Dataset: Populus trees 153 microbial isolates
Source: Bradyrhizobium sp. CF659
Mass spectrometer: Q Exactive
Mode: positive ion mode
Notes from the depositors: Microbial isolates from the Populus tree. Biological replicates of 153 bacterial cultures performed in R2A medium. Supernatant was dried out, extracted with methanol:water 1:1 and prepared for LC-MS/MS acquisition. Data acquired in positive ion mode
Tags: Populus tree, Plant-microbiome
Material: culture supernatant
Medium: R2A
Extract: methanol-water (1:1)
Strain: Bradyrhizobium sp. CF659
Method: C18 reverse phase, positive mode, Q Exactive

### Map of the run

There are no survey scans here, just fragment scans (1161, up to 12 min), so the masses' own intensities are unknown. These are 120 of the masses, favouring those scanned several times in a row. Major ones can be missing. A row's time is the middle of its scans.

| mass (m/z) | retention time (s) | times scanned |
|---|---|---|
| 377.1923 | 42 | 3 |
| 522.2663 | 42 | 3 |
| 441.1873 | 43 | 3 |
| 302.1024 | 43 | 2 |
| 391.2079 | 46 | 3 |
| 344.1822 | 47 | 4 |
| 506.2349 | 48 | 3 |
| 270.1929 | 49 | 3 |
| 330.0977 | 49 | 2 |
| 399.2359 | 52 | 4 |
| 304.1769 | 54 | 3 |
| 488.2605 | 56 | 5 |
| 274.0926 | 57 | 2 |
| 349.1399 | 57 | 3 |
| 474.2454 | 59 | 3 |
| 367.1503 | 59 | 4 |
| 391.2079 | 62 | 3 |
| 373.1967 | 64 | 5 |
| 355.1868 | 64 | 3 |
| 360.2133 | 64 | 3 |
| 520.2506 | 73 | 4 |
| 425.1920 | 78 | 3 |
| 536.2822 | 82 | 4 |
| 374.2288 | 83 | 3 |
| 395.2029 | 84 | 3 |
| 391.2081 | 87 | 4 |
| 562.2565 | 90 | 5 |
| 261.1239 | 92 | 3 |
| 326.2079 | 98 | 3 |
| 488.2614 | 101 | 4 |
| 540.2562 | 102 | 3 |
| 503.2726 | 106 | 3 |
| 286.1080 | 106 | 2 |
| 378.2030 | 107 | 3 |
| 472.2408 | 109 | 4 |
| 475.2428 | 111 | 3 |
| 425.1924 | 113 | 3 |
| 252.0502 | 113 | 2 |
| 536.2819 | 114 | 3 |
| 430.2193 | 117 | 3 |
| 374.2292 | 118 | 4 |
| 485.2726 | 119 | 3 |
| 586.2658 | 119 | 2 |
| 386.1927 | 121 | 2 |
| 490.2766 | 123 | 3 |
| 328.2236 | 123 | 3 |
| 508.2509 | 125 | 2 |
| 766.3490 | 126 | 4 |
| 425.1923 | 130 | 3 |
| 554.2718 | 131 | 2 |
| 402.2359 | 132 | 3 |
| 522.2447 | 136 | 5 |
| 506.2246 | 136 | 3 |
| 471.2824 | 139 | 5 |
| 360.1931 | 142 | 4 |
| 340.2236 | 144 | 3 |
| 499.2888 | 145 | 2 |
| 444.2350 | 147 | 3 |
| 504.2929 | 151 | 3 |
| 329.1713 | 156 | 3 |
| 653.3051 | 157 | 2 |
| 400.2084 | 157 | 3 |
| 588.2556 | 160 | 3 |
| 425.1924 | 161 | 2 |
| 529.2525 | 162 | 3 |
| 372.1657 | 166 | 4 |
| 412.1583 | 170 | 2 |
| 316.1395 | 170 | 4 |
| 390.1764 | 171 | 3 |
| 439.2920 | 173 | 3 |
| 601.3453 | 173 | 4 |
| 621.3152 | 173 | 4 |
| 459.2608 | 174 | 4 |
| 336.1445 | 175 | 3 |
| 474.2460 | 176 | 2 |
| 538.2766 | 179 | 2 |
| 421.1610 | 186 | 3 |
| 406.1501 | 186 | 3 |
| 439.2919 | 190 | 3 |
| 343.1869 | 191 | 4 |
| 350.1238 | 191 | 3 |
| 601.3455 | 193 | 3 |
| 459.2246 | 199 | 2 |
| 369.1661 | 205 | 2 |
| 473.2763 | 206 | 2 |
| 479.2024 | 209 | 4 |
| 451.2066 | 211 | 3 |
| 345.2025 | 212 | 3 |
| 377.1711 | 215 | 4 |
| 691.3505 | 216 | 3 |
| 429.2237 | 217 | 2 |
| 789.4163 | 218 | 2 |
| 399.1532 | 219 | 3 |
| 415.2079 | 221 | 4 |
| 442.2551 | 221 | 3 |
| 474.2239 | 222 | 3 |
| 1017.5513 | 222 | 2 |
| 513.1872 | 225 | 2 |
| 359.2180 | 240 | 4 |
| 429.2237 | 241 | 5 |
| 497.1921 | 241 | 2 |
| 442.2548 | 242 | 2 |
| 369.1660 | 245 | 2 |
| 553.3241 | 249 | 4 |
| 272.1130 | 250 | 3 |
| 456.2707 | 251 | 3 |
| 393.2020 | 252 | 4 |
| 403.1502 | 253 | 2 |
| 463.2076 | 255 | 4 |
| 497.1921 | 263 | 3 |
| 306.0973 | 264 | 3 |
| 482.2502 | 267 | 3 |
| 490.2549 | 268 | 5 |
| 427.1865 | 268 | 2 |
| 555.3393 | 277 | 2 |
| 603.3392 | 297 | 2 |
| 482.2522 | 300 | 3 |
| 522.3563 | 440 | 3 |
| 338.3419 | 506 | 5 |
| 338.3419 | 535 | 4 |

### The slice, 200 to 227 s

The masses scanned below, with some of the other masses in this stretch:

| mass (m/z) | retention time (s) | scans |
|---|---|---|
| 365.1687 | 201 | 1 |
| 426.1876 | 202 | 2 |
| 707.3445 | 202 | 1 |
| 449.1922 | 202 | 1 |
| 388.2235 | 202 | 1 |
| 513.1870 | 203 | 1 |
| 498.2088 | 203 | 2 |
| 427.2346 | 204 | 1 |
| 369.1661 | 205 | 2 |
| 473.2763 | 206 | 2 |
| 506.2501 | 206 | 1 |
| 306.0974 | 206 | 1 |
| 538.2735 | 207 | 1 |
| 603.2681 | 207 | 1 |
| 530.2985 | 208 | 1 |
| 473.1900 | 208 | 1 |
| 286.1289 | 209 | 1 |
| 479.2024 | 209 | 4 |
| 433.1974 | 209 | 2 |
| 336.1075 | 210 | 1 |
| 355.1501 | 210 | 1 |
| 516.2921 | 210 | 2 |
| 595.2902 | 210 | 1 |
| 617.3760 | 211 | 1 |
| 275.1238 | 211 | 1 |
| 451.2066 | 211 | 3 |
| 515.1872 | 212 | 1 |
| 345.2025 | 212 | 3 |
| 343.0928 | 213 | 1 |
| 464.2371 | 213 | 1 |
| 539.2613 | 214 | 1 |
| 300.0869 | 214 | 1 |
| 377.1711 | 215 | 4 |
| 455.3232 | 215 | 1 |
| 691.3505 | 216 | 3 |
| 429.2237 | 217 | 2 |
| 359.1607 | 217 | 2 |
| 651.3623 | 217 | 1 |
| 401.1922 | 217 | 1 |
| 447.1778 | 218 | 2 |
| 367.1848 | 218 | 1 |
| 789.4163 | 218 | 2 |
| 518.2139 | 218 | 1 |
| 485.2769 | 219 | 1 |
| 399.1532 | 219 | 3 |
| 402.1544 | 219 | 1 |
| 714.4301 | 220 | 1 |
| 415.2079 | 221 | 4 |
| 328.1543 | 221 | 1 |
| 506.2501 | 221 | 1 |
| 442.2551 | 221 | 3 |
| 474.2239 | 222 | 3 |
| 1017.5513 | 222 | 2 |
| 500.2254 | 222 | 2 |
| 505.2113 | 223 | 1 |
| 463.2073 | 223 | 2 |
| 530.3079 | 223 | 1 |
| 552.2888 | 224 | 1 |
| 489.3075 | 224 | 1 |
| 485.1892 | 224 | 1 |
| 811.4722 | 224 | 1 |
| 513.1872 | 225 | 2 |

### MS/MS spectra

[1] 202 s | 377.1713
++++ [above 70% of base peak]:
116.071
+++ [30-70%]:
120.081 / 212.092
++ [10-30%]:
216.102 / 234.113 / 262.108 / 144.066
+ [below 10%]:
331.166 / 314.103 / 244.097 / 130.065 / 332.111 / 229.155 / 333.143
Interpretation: C19H25N2O6+; most likely C19H24N2O6 as [M+H]+. No structure assigned.
Peak formulas, by exact mass:
116.071: C5H10NO2+
130.065: C9H8N+
144.066: C6H10NO3+
212.092: C10H14NO4+ (loss of C9H11NO2)
216.102: C13H14NO2+ (loss of C6H11NO4)
234.113: C13H16NO3+ (loss of C6H9NO3)
244.097: C14H14NO3+ (loss of C5H11NO3)
262.108: C14H16NO4+ (loss of C5H9NO2)
314.103: C17H16NO5+
331.166: C18H23N2O4+ (loss of CH2O2)

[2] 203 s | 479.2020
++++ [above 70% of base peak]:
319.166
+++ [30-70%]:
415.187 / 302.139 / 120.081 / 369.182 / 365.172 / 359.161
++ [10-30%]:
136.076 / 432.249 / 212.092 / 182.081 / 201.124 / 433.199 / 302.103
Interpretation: C23H31N2O9+; most likely C23H30N2O9 as [M+H]+. No structure assigned.
Peak formulas, by exact mass:
136.076: C8H10NO+
182.081: C9H12NO3+
201.124: C9H17N2O3+
212.092: C10H14NO4+
302.103: C16H16NO5+ (loss of C7H15NO4)
302.139: C17H20NO4+ (loss of C6H11NO5)
319.166: C17H23N2O4+ (loss of C6H8O5)
359.161: C19H23N2O5+ (loss of C4H8O4)
365.172: C18H25N2O6+ (loss of C5H6O3)
369.182: C21H25N2O4+ (loss of C2H6O5)
415.187: C22H27N2O6+ (loss of CH2O2 + H2O)
433.199: C22H29N2O7+ (loss of CH2O2)

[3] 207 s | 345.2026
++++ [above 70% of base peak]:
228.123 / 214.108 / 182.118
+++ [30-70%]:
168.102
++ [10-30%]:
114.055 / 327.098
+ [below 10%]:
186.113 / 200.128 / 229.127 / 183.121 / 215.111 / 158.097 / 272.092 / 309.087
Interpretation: C16H29N2O6+; most likely C16H28N2O6 as [M+H]+. No structure assigned.
Peak formulas, by exact mass:
114.055: C5H8NO2+
168.102: C9H14NO2+ (loss of C7H15NO4)
182.118: C10H16NO2+ (loss of C6H13NO4)
186.113: C9H16NO3+ (loss of C7H13NO3)
200.128: C10H18NO3+ (loss of C6H11NO3)
214.108: C10H16NO4+ (loss of C6H13NO2)
228.123: C11H18NO4+ (loss of C5H11NO2)

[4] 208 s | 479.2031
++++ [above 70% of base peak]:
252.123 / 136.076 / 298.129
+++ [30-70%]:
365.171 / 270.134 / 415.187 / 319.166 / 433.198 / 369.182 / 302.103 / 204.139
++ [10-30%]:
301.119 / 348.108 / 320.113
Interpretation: C23H31N2O9+; most likely C23H30N2O9 as [M+H]+. No structure assigned.
Peak formulas, by exact mass:
136.076: C8H10NO+
204.139: C13H18NO+
252.123: C13H18NO4+
270.134: C13H20NO5+
298.129: C14H20NO6+ (loss of C9H11NO3)
301.119: C16H17N2O4+ (loss of C7H14O5)
302.103: C16H16NO5+ (loss of C7H15NO4)
319.166: C17H23N2O4+ (loss of C6H8O5)
320.113: C16H18NO6+ (loss of C7H13NO3)
348.108: C17H18NO7+ (loss of C6H13NO2)
365.171: C18H25N2O6+ (loss of C5H6O3)
369.182: C21H25N2O4+ (loss of C2H6O5)
415.187: C22H27N2O6+ (loss of CH2O2 + H2O)
433.198: C22H29N2O7+ (loss of CH2O2)

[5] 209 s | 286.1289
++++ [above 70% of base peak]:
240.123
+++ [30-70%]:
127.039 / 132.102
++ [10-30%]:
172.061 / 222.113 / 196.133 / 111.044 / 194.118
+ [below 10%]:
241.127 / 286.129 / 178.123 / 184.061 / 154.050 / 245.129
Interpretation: Composition C13H20NO6+; not identified further.
Peak formulas, by exact mass:
111.044: C6H7O2+ (loss of C7H13NO4)
127.039: C6H7O3+ (loss of C7H13NO3)
132.102: C6H14NO2+ (loss of C7H6O4)
154.050: C7H8NO3+ (loss of C6H12O3)
172.061: C7H10NO4+ (loss of C6H10O2)
178.123: C11H16NO+ (loss of C2H4O5)
184.061: C8H10NO4+ (loss of C5H10O2)
194.118: C11H16NO2+ (loss of C2H4O4)
196.133: C11H18NO2+ (loss of C2H2O4)
222.113: C12H16NO3+ (loss of CH2O2 + H2O)
240.123: C12H18NO4+ (loss of CH2O2)
286.129: precursor

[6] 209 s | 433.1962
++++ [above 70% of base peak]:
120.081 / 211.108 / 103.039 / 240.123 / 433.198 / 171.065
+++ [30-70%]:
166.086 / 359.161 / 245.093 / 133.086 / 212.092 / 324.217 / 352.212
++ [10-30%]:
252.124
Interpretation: Ion formula probably C22H29N2O7+.
Peak formulas, by exact mass:
103.039: C4H7O3+
133.086: C6H13O3+
166.086: C9H12NO2+
171.065: C8H11O4+
211.108: C10H15N2O3+
212.092: C10H14NO4+
240.123: C12H18NO4+ (loss of C10H11NO3)
245.093: C13H13N2O3+ (loss of C9H16O4)
252.124: C13H18NO4+ (loss of C9H11NO3)
359.161: C19H23N2O5+ (loss of C3H6O2)
433.198: precursor

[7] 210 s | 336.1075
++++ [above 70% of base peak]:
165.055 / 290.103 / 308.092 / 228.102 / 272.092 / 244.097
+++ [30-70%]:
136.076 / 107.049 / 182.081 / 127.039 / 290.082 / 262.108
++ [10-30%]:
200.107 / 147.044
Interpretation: C16H18NO7+; most likely C16H17NO7 as [M+H]+. No structure assigned.
Peak formulas, by exact mass:
107.049: C7H7O+
127.039: C6H7O3+
136.076: C8H10NO+
147.044: C9H7O2+ (loss of C7H11NO5)
165.055: C9H9O3+ (loss of C7H9NO4)
182.081: C9H12NO3+ (loss of C7H6O4)
200.107: C13H14NO+ (loss of C3H4O6)
228.102: C14H14NO2+ (loss of C2H4O5)
244.097: C14H14NO3+ (loss of C2H4O4)
262.108: C14H16NO4+ (loss of C2H2O3)
272.092: C15H14NO4+ (loss of CH2O2 + H2O)
290.103: C15H16NO5+ (loss of CH2O2)

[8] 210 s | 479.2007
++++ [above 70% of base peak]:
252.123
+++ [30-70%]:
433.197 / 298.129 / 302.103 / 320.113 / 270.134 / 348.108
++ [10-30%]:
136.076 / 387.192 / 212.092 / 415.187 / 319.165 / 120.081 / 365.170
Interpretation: C23H31N2O9+; most likely C23H30N2O9 as [M+H]+. No structure assigned.
Peak formulas, by exact mass:
136.076: C8H10NO+
212.092: C10H14NO4+
252.123: C13H18NO4+
270.134: C13H20NO5+
298.129: C14H20NO6+ (loss of C9H11NO3)
302.103: C16H16NO5+ (loss of C7H15NO4)
319.165: C17H23N2O4+ (loss of C6H8O5)
320.113: C16H18NO6+ (loss of C7H13NO3)
348.108: C17H18NO7+ (loss of C6H13NO2)
365.170: C18H25N2O6+ (loss of C5H6O3)
387.192: C21H27N2O5+ (loss of C2H4O4)
415.187: C22H27N2O6+ (loss of CH2O2 + H2O)
433.197: C22H29N2O7+ (loss of CH2O2)

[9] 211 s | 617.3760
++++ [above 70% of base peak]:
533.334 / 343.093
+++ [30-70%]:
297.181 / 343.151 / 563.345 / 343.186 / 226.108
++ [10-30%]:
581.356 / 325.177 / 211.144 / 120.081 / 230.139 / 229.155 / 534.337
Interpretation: Losses from the precursor: 2 H2O to 581.356, 3 H2O to 563.345. Formula: undetermined. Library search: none.

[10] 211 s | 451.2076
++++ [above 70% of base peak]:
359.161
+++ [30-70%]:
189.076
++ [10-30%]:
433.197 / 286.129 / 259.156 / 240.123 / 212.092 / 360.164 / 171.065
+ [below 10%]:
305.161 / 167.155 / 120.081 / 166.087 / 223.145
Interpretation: C22H31N2O8+; most likely C22H30N2O8 as [M+H]+. No structure assigned.
Peak formulas, by exact mass:
166.087: C9H12NO2+
167.155: C10H19N2+
171.065: C8H11O4+
189.076: C8H13O5+
212.092: C10H14NO4+
223.145: C12H19N2O2+
240.123: C12H18NO4+
259.156: C16H21NO2+•
286.129: C13H20NO6+ (loss of C9H11NO2)
359.161: C19H23N2O5+ (loss of C3H8O3)
433.197: C22H29N2O7+ (loss of H2O)

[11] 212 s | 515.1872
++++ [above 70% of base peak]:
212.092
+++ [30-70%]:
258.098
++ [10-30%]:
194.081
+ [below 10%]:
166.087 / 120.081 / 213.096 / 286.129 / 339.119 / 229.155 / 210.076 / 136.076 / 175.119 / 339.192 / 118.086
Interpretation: C22H31N2O12+; most likely C11H15NO6 as [2M+H]+. No structure assigned. Another ion of the same compound would help confirm this.
Peak formulas, by exact mass:
118.086: C5H12NO2+
136.076: C8H10NO+
166.087: C9H12NO2+
194.081: C10H12NO3+
210.076: C10H12NO4+
212.092: C10H14NO4+
229.155: C11H21N2O3+
258.098: C11H16NO6+
286.129: C13H20NO6+
339.119: C15H19N2O7+ (loss of C7H12O5)
339.192: C17H27N2O5+ (loss of C5H4O7)

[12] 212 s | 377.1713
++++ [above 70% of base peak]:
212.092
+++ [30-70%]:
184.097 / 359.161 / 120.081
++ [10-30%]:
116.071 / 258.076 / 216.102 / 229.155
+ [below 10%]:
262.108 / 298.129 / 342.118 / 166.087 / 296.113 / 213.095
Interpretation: C19H25N2O6+; most likely C19H24N2O6 as [M+H]+. No structure assigned. Likely class: Carboxylic acids and derivatives.
Peak formulas, by exact mass:
116.071: C5H10NO2+
166.087: C9H12NO2+
184.097: C9H14NO3+ (loss of C10H11NO3)
212.092: C10H14NO4+ (loss of C9H11NO2)
216.102: C13H14NO2+ (loss of C6H11NO4)
229.155: C11H21N2O3+ (loss of C8H4O3)
258.076: C14H12NO4+ (loss of C5H13NO2)
262.108: C14H16NO4+ (loss of C5H9NO2)
296.113: C14H18NO6+ (loss of C5H7N)
298.129: C14H20NO6+ (loss of C5H5N)
359.161: C19H23N2O5+ (loss of H2O)

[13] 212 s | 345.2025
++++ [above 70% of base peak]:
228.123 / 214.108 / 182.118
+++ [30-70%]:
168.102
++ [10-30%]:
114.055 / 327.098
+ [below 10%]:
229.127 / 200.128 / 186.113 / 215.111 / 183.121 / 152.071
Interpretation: C16H29N2O6+; most likely C16H28N2O6 as [M+H]+. No structure assigned. Likely class: Carboxylic acids and derivatives.
Peak formulas, by exact mass:
114.055: C5H8NO2+
168.102: C9H14NO2+ (loss of C7H15NO4)
182.118: C10H16NO2+ (loss of C6H13NO4)
186.113: C9H16NO3+ (loss of C7H13NO3)
200.128: C10H18NO3+ (loss of C6H11NO3)
214.108: C10H16NO4+ (loss of C6H13NO2)
228.123: C11H18NO4+ (loss of C5H11NO2)

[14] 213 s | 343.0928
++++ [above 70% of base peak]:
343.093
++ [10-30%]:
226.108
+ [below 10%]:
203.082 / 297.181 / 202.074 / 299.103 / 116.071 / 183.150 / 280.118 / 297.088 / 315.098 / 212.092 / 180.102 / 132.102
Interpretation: Reads as calcium adduct ion (CaC11H19N4O6+).

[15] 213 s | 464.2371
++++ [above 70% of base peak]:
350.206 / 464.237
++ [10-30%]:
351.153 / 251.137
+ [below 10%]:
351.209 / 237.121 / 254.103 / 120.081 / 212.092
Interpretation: C21H35N3NaO7+; most likely C21H35N3O7 as [M+Na]+. No structure assigned. Likely class: Carboxylic acids and derivatives.
Peak formulas, by exact mass:
237.121: C10H18N2NaO3+
251.137: C11H20N2NaO3+
254.103: C12H16NO5+
350.206: C16H29N3NaO4+ (loss of C5H6O3)
351.153: C15H24N2NaO6+ (loss of C6H11NO)
464.237: precursor

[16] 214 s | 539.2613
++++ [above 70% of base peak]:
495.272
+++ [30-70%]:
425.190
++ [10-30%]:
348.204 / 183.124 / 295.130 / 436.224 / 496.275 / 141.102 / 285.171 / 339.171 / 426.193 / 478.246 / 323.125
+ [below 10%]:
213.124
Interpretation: C27H35N6O6+; most likely C27H34N6O6 as [M+H]+. No structure assigned.
Peak formulas, by exact mass:
141.102: C7H13N2O+
183.124: C8H15N4O+
213.124: C10H17N2O3+
339.171: C20H23N2O3+
348.204: C17H26N5O3+ (loss of C10H9NO3)
436.224: C25H30N3O4+ (loss of C2H5N3O2)
478.246: C26H32N5O4+ (loss of CH3NO2)
495.272: C26H35N6O4+ (loss of CO2)

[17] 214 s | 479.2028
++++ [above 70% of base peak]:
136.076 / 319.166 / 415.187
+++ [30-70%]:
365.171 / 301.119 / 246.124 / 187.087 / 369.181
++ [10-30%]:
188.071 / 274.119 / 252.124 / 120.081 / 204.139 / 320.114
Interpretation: C23H31N2O9+; most likely C23H30N2O9 as [M+H]+. No structure assigned.
Peak formulas, by exact mass:
136.076: C8H10NO+
187.087: C11H11N2O+
188.071: C11H10NO2+
204.139: C13H18NO+
252.124: C13H18NO4+
274.119: C16H18O4+•
301.119: C16H17N2O4+ (loss of C7H14O5)
319.166: C17H23N2O4+ (loss of C6H8O5)
320.114: C16H18NO6+ (loss of C7H13NO3)
365.171: C18H25N2O6+ (loss of C5H6O3)
369.181: C21H25N2O4+ (loss of C2H6O5)
415.187: C22H27N2O6+ (loss of CH2O2 + H2O)

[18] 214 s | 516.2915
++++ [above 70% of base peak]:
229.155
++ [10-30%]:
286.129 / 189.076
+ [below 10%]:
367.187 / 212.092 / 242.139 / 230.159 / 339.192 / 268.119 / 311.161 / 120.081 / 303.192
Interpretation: Ranked ion formulas (unconfirmed): C24H42N3O9+ 0.75. Top candidate: [M+H]+ of C24H41N3O9. If C24H42N3O9+: fragments: 367.187 C18H27N2O6+, 339.192 C17H27N2O5+, 311.161 C15H23N2O5+, 286.129 C13H20NO6+, 268.119 C13H18NO5+, 242.139 C12H20NO4+, 229.155 C11H21N2O3+, 212.092 C10H14NO4+, 189.076 C8H13O5+. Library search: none.

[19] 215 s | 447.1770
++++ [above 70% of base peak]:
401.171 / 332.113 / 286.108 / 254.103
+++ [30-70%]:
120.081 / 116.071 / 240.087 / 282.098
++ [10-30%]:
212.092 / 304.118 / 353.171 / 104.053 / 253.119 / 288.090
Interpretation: C22H27N2O8+; most likely C22H26N2O8 as [M+H]+. No structure assigned.
Peak formulas, by exact mass:
116.071: C5H10NO2+
212.092: C10H14NO4+
240.087: C11H14NO5+
253.119: C12H17N2O4+ (loss of C10H10O4)
254.103: C12H16NO5+ (loss of C10H11NO3)
282.098: C13H16NO6+ (loss of C9H11NO2)
286.108: C16H16NO4+ (loss of C6H11NO4)
304.118: C16H18NO5+ (loss of C6H9NO3)
332.113: C17H18NO6+ (loss of C5H9NO2)
401.171: C21H25N2O6+ (loss of CH2O2)

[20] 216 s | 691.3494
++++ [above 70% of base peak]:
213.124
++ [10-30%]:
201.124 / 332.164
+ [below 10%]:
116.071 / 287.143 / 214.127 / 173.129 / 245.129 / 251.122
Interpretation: Ion formula probably C33H51N6O8S+.
Peak formulas, by exact mass:
116.071: C5H10NO2+
173.129: C8H17N2O2+
201.124: C9H17N2O3+
213.124: C10H17N2O3+
245.129: C14H17N2O2+
251.122: C13H19N2OS+

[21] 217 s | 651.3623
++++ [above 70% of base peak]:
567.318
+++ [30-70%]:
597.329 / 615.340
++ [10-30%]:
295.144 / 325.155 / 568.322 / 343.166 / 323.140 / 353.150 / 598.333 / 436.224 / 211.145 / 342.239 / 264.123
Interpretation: Losses from the precursor: 2 H2O to 615.340, 3 H2O to 597.329. Formula: undetermined. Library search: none.

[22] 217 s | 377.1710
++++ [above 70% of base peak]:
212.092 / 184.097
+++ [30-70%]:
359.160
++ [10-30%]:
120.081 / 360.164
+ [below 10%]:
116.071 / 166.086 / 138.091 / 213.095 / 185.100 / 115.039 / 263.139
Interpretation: C19H25N2O6+; most likely C19H24N2O6 as [M+H]+. No structure assigned.
Chance of each structure for C19H24N2O6 [M+H]+:
O=C(O)CCCC(=O)N1CCCC1C(=O)NC(Cc1ccccc1)C(=O)O (in silico), p=16%
something else, p=84%
Peak formulas, by exact mass:
115.039: C5H7O3+
116.071: C5H10NO2+
138.091: C8H12NO+
166.086: C9H12NO2+
184.097: C9H14NO3+ (loss of C10H11NO3)
212.092: C10H14NO4+ (loss of C9H11NO2)
359.160: C19H23N2O5+ (loss of H2O)

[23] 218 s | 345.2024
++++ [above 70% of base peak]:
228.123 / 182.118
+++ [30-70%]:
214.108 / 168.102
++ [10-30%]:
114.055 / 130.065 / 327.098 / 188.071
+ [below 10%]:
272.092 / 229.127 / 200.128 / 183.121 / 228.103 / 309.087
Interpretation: C16H29N2O6+; most likely C16H28N2O6 as [M+H]+. No structure assigned.
Peak formulas, by exact mass:
114.055: C5H8NO2+
130.065: C9H8N+
168.102: C9H14NO2+ (loss of C7H15NO4)
182.118: C10H16NO2+ (loss of C6H13NO4)
188.071: C11H10NO2+
200.128: C10H18NO3+ (loss of C6H11NO3)
214.108: C10H16NO4+ (loss of C6H13NO2)
228.123: C11H18NO4+ (loss of C5H11NO2)

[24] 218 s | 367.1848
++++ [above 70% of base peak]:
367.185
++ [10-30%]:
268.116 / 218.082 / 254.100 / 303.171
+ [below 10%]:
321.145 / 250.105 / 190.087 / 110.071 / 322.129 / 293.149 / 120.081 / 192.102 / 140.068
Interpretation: C16H28N2NaO6+; most likely C16H28N2O6 as [M+Na]+. No structure assigned. This scan alone may not settle the call.
Peak formulas, by exact mass:
140.068: C5H11NNaO2+
190.087: C11H12NO2+
192.102: C11H14NO2+
250.105: C11H17NNaO4+ (loss of C5H11NO2)
254.100: C10H17NNaO5+ (loss of C6H11NO)
268.116: C11H19NNaO5+ (loss of C5H9NO)
293.149: C15H21N2O4+
367.185: precursor

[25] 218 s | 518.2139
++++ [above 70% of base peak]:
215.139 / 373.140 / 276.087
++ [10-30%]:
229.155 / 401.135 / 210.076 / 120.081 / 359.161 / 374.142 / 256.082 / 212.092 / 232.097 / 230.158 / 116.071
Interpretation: Fragments with one fitting formula: 116.071 C5H10NO2+. Ranked ion formulas (unconfirmed): C25H32N3O9+ 0.34; C26H36N3O4S2+ 0.10. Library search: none.

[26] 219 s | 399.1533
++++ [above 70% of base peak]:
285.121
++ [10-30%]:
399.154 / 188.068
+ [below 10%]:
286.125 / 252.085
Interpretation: This mass peaks at the same time as that of scan 1, and together they fit one molecule, C19H24N2O6, as [M+H]+ there and [M+Na]+ here. That would make the ion C19H24N2NaO6+.
Peak formulas, by exact mass:
188.068: C9H11NNaO2+
252.085: C10H15NNaO5+ (loss of C9H9NO)
285.121: C14H18N2NaO3+ (loss of C5H6O3)
399.154: precursor

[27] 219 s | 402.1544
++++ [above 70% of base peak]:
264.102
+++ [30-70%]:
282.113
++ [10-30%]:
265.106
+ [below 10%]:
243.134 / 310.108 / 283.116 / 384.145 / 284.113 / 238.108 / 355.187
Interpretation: Ion formula probably C21H24NO7+.
Peak formulas, by exact mass:
264.102: C17H14NO2+ (loss of C4H10O5)
282.113: C17H16NO3+ (loss of C4H8O4)
284.113: C13H18NO6+ (loss of C8H6O)
310.108: C18H16NO4+ (loss of C3H8O3)
384.145: C21H22NO6+ (loss of H2O)

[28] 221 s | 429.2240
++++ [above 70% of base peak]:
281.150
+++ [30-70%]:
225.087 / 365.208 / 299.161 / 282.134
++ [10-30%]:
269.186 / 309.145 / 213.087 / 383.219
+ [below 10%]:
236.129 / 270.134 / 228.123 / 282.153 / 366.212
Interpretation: C20H33N2O8+; most likely C20H32N2O8 as [M+H]+. No structure assigned. Likely class: Carboxylic acids and derivatives.
Peak formulas, by exact mass:
213.087: C9H13N2O4+
225.087: C10H13N2O4+
228.123: C11H18NO4+
236.129: C13H18NO3+ (loss of C7H15NO5)
269.186: C14H25N2O3+ (loss of C6H8O5)
270.134: C13H20NO5+ (loss of C7H13NO3)
281.150: C14H21N2O4+ (loss of C6H12O4)
282.134: C14H20NO5+ (loss of C6H13NO3)
299.161: C14H23N2O5+ (loss of C6H10O3)
309.145: C15H21N2O5+ (loss of C5H12O3)
365.208: C19H29N2O5+ (loss of CH2O2 + H2O)
383.219: C19H31N2O6+ (loss of CH2O2)

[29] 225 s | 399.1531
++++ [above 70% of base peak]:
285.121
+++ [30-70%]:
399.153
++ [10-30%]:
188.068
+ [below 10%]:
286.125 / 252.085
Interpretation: This mass peaks at the same time as that of scan 1, and the two masses fit one molecule, C19H24N2O6, as [M+H]+ there and [M+Na]+ here. So this ion is probably C19H24N2NaO6+.
Peak formulas, by exact mass:
188.068: C9H11NNaO2+
252.085: C10H15NNaO5+ (loss of C9H9NO)
285.121: C14H18N2NaO3+ (loss of C5H6O3)
399.153: precursor

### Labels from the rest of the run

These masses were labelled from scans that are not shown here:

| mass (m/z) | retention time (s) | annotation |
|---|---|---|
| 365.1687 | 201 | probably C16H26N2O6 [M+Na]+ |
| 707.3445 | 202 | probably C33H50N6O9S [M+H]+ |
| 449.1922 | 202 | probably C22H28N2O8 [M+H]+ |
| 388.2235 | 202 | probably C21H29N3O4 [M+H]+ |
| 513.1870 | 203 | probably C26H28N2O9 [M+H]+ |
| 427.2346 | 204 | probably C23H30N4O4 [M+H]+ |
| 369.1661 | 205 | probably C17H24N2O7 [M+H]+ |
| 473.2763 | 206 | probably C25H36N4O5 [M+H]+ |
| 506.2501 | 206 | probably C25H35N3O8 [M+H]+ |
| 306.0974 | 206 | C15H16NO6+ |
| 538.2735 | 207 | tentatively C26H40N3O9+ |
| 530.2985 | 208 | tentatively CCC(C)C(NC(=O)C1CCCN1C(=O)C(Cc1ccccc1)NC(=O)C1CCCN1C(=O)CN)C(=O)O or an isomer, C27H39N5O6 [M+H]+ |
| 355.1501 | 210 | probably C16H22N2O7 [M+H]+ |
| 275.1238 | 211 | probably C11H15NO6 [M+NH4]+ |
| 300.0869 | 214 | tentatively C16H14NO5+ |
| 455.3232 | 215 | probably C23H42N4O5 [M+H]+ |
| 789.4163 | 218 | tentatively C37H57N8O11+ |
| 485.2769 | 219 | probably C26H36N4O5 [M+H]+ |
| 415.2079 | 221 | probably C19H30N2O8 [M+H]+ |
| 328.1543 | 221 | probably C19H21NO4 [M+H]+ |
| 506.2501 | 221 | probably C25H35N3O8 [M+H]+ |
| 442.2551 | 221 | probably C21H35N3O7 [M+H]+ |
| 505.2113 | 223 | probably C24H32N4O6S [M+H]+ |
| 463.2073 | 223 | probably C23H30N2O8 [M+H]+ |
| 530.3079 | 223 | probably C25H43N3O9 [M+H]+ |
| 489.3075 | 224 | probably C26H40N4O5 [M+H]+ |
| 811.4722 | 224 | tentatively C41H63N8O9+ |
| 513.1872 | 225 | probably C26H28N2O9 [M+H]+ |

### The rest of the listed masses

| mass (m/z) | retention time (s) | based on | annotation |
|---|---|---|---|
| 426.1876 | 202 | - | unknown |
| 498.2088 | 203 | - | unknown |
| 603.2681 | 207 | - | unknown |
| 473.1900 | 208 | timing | probably [M+Na]+ of the molecule that gives 451.2066 (C22H30N2O8) |
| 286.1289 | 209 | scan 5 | C13H20NO6+ |
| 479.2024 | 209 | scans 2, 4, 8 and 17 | probably C23H30N2O9 [M+H]+ |
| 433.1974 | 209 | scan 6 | tentatively C22H29N2O7+ |
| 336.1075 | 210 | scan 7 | probably C16H17NO7 [M+H]+ |
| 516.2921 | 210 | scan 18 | unknown |
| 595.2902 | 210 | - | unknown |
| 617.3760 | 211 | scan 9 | unknown |
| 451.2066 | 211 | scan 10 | probably C22H30N2O8 [M+H]+ |
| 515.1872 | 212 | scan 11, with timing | probably [2M+H]+ of the molecule that gives 275.1238 (C11H15NO6) |
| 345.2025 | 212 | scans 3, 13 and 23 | probably C16H28N2O6 [M+H]+ |
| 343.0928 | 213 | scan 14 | probably a calcium adduct ion |
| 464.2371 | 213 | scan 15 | probably C21H35N3O7 [M+Na]+ |
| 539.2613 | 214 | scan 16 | probably C27H34N6O6 [M+H]+ |
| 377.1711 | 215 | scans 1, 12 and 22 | probably C19H24N2O6 [M+H]+ |
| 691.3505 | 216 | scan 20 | tentatively C33H51N6O8S+ |
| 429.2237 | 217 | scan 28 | probably C20H32N2O8 [M+H]+ |
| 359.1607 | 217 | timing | probably [M+H-H2O]+ of the molecule that gives 377.1711 (C19H24N2O6) |
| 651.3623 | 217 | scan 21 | unknown |
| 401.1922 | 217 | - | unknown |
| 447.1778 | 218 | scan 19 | probably C22H26N2O8 [M+H]+ |
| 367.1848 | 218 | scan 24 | probably C16H28N2O6 [M+Na]+ |
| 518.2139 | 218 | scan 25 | unknown |
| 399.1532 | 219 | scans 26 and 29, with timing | probably [M+Na]+ of the molecule that gives 377.1711 (C19H24N2O6) |
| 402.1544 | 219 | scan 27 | tentatively C21H24NO7+ |
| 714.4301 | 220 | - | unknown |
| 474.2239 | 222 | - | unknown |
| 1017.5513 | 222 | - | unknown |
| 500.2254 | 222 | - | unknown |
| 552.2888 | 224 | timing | probably [M+Na]+ of the molecule that gives 530.3079 (C25H43N3O9) |
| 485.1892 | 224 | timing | probably [M+Na]+ of the molecule that gives 463.2073 (C23H30N2O8) |

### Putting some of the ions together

- At 211 s, 2 masses probably come from one molecule, C11H15NO6: 275.1238 [M+NH4]+ and 515.1872 [2M+H]+.
- At 211 s, 2 masses probably come from one molecule, C22H30N2O8: 451.2066 [M+H]+ and 473.1900 [M+Na]+.
- At 215 s, 3 masses probably come from one molecule, C19H24N2O6: 377.1711 [M+H]+, 399.1532 [M+Na]+ and 359.1607 [M+H-H2O]+.
- At 223 s, 2 masses probably come from one molecule, C23H30N2O8: 463.2073 [M+H]+ and 485.1892 [M+Na]+.
- At 223 s, 2 masses probably come from one molecule, C25H43N3O9: 530.3079 [M+H]+ and 552.2888 [M+Na]+.